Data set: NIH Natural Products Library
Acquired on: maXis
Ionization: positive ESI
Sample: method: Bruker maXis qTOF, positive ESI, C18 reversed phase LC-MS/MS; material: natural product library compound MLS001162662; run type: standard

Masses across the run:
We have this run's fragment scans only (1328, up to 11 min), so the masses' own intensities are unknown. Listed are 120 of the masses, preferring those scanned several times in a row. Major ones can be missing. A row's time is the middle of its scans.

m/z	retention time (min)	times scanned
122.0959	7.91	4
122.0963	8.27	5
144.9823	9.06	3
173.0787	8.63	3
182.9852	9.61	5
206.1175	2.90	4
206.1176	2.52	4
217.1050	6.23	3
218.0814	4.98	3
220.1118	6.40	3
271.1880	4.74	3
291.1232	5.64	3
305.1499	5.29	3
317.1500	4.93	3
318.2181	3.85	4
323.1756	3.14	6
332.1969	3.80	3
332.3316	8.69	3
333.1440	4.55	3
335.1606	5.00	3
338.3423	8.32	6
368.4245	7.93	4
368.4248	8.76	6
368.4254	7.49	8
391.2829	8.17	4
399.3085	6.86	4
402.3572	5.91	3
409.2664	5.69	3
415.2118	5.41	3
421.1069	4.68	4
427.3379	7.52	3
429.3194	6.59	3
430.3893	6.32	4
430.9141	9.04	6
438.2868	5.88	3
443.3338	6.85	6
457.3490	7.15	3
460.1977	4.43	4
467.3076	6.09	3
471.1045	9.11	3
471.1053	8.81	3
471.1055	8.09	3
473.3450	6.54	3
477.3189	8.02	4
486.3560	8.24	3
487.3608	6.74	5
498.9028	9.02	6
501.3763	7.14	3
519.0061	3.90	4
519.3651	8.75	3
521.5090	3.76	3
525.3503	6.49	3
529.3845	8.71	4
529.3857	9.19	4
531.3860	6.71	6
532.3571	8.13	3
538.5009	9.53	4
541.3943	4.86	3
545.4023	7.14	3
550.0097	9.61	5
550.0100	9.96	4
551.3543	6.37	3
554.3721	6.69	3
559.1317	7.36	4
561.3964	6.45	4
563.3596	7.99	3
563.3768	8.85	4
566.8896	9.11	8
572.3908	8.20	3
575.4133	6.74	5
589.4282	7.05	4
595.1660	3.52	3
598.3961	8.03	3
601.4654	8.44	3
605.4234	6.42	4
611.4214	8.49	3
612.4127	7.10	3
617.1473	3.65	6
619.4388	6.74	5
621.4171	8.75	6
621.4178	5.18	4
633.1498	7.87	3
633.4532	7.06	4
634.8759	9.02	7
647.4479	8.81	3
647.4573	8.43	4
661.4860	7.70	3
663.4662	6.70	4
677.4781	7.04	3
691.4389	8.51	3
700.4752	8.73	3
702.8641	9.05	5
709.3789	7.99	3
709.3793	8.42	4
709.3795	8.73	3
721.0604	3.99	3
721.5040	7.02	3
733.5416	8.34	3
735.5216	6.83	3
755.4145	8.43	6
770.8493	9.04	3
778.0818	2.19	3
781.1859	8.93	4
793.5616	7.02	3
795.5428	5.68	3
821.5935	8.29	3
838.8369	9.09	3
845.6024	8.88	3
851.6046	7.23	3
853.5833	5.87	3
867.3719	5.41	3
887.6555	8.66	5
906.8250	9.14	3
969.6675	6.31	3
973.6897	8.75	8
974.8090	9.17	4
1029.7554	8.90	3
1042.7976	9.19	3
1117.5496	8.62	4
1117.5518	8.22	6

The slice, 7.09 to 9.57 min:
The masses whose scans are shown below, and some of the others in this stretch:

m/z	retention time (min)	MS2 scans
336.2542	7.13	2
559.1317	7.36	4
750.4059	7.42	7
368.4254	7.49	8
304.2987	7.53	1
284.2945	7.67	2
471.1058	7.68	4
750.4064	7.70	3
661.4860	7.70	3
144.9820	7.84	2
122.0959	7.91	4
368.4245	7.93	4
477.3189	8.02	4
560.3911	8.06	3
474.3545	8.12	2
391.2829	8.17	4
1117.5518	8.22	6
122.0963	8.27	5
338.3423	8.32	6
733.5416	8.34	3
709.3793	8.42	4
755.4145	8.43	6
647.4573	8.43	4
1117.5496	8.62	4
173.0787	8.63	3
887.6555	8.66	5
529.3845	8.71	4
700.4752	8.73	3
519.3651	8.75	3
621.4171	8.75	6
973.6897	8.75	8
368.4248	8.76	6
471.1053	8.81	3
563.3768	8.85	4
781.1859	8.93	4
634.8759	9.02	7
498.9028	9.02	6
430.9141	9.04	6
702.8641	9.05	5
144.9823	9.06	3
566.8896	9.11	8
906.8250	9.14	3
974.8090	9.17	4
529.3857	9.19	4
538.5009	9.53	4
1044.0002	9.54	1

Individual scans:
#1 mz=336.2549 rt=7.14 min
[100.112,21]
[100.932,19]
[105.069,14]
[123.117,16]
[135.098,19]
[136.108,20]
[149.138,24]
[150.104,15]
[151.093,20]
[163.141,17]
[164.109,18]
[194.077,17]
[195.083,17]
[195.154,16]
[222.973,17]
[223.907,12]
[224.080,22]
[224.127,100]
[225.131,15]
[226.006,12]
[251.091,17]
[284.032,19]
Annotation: Best ion formula, uncertain: C20H34NO3+. Some main peaks are unassigned, so the spectrum may be mixed.

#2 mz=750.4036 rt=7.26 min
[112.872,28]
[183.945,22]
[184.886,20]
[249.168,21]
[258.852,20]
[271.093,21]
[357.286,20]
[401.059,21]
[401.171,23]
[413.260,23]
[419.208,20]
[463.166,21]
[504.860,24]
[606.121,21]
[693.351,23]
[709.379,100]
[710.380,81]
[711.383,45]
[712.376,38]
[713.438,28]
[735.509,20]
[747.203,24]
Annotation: Tentative formulas, best first: C39H60NO13+, score 0.09.

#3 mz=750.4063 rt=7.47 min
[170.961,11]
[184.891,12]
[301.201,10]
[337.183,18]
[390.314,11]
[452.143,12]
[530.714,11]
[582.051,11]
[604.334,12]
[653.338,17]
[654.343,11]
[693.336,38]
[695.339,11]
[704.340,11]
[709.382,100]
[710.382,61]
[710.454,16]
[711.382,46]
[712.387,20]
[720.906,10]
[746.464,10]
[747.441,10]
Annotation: Tentative formulas, best first: C39H60NO13+, score 0.09.

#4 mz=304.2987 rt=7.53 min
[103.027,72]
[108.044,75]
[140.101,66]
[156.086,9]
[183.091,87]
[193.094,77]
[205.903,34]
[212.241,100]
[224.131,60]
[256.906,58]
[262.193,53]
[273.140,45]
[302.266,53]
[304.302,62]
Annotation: Best ion formula, uncertain: C21H38N+. This scan alone may not settle the call. Some main peaks are unassigned, so the spectrum may be mixed.

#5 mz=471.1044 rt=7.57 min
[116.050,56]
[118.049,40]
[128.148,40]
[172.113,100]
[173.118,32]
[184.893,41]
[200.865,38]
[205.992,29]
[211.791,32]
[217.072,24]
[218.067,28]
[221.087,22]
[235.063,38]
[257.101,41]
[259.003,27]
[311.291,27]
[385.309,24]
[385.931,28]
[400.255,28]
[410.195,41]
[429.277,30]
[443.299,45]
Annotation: By mass alone: 118.049 C4H8NO3+.

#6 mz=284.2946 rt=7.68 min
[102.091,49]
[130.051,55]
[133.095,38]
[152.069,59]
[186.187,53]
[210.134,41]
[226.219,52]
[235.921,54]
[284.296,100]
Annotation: Best ion formula, uncertain: C18H38NO+.

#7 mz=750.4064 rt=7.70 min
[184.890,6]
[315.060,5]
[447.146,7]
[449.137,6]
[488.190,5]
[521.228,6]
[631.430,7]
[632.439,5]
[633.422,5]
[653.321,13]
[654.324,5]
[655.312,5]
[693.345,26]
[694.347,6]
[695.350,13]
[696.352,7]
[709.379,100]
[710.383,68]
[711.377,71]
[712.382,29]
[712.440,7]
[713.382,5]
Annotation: Tentative formulas, best first: C39H60NO13+, score 0.14.

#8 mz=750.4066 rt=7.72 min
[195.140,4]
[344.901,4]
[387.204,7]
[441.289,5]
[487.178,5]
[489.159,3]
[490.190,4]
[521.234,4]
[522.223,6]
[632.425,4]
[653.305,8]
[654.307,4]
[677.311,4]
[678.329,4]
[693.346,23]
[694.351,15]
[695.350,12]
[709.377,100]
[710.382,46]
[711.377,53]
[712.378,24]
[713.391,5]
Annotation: Tentative formulas, best first: C39H60NO13+, score 0.17. Losses from the precursor: C4H8 to 694.351.

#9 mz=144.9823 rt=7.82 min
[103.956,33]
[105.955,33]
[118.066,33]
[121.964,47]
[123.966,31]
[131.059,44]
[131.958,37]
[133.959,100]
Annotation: Reads as inorganic or metal-containing ion. (p = 0.80)

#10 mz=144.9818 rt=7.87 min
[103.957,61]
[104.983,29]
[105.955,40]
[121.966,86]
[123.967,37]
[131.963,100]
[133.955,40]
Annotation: Reads as inorganic or metal-containing ion. (p = 0.80)

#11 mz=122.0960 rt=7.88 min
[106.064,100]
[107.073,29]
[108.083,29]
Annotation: [M+H]+ of C8H11N; best candidate, uncertain: N,N-Dimethylaniline, CN(C)c1ccccc1. (p = 0.56). Class: Pyridines and derivatives.
Annotated peaks: 106.064: C7H8N+ (CH4 lost)
Structure candidates for C8H11N [M+H]+, most likely first: N,N-Dimethylaniline, CN(C)c1ccccc1: 56%; 2,4,6-Trimethylpyridine, Cc1cc(C)nc(C)c1: 5%; not listed: 39%

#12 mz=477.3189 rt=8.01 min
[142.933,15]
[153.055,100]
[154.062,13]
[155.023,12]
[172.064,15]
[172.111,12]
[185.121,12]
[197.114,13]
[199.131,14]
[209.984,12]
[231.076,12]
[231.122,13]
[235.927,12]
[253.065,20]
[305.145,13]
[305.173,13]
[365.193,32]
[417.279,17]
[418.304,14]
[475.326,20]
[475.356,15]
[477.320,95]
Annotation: Best ion formula, uncertain: C26H46NaO6+. This scan alone may not settle the call.

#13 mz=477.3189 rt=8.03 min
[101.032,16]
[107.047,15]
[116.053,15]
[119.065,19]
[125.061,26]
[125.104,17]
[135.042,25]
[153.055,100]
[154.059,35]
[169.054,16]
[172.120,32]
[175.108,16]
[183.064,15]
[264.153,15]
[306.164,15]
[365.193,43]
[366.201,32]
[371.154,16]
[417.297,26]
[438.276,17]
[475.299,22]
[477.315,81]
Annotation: Best ion formula, uncertain: C26H46NaO6+. This scan alone may not settle the call.

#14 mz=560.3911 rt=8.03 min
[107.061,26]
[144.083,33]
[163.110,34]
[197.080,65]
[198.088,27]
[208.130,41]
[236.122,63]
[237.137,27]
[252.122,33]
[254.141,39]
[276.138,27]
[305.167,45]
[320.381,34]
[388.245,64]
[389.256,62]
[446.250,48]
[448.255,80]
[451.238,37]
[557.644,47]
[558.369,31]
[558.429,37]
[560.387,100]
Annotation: Likely formula C31H55NO6 ([M+Na]+, ion C31H55NNaO6+). This scan alone may not settle the call. (p = 0.72).
Annotated peaks: 144.083: C10H10N+; 163.110: C9H16NaO+; 208.130: C10H19NNaO2+; 254.141: C13H20NO4+; 388.245: C21H35NNaO4+; 446.250: C23H37NNaO6+; 560.387: precursor

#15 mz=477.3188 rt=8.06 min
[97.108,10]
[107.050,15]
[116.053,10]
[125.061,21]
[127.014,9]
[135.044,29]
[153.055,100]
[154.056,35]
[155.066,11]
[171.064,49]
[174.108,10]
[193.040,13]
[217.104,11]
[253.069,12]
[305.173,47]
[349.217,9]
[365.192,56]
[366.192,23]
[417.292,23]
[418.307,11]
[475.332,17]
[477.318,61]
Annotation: Likely formula C26H46O6 ([M+Na]+, ion C26H46NaO6+). (p = 0.85).
Annotated peaks: 107.050: C7H7O+; 125.061: C7H9O2+; 135.044: C8H7O2+; 155.066: C6H12NaO3+; 305.173: C16H26NaO4+; 365.192: C18H30NaO6+; 477.318: precursor
Structure candidates for C26H46O6 [M+Na]+, most likely first: CCCCC(CC)COC(=O)C1CCC(OC(C)=O)CC1C(=O)OCC(CC)CCCC (in silico): 6%; CCCCC(CC)COC(=O)C1CC(OC(C)=O)CC(C(=O)OCC(CC)CCCC)C1 (in silico): 4%; not listed: 90%

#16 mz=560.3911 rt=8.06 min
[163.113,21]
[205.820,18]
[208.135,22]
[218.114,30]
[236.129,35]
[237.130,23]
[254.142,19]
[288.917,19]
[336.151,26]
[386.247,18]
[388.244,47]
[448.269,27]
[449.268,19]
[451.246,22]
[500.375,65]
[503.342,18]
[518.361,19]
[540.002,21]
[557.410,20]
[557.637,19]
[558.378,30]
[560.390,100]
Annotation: Likely formula C31H55NO6 ([M+Na]+, ion C31H55NNaO6+). This scan alone may not settle the call. (p = 0.72).
Annotated peaks: 163.113: C11H15O+; 208.135: C12H18NO2+; 218.114: C11H17NNaO2+; 237.130: C17H17O+; 254.142: C13H20NO4+; 388.244: C21H35NNaO4+; 448.269: C23H39NNaO6+; 503.342: C28H48NaO6+ (C3H7N lost); 560.390: precursor

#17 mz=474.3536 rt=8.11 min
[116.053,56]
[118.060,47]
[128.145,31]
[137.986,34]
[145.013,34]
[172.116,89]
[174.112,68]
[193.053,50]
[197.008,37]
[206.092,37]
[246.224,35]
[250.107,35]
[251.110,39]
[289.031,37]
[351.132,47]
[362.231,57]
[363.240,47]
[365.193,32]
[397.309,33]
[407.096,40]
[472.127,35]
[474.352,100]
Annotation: By mass alone: 128.145 C8H18N+.

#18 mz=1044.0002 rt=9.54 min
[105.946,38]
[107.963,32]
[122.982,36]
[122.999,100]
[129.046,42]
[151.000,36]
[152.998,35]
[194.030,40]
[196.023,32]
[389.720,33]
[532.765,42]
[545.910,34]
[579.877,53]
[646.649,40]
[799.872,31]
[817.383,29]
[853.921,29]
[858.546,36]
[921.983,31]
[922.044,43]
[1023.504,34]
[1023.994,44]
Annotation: Losses from the precursor: HF to 1023.994.

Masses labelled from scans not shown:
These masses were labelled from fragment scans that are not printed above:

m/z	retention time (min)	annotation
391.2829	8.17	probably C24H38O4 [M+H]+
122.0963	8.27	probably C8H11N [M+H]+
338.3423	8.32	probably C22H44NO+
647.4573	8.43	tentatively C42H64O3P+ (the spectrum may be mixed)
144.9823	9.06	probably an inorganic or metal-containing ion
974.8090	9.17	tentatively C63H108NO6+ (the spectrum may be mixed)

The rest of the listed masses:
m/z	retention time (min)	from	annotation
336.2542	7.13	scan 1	tentatively C20H34NO3+ (the spectrum may be mixed)
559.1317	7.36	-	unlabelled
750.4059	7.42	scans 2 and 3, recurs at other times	unlabelled (perhaps background, or a peak's tail)
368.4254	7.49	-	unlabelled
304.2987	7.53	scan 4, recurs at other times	tentatively C21H38N+ (the spectrum may be mixed) (perhaps background, or a peak's tail)
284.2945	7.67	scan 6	tentatively C18H38NO+
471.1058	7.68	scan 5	unlabelled
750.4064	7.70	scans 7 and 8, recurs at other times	unlabelled (perhaps background, or a peak's tail)
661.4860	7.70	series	likely an ethoxylated polymer, one of a series with steps of C2H4O
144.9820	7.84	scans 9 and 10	probably an inorganic or metal-containing ion
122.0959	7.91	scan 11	tentatively N,N-Dimethylaniline, C8H11N [M+H]+, usually a lab contaminant
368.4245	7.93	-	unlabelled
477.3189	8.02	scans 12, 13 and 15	probably C26H46O6 [M+Na]+
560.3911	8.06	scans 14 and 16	probably C31H55NO6 [M+Na]+
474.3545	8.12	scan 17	unlabelled
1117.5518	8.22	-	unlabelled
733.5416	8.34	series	likely an ethoxylated polymer, one of a series with steps of C2H4O
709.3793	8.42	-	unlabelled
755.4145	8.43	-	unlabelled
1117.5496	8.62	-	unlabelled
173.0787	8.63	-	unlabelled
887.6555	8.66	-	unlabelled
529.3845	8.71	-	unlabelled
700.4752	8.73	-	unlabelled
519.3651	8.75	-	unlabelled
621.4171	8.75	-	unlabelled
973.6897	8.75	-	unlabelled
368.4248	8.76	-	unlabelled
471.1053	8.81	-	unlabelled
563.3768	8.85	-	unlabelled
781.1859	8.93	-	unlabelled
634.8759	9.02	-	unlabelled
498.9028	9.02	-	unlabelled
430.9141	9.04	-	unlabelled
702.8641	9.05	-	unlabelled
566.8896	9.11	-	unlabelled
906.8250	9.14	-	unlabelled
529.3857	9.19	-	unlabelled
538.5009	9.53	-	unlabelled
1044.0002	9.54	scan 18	unlabelled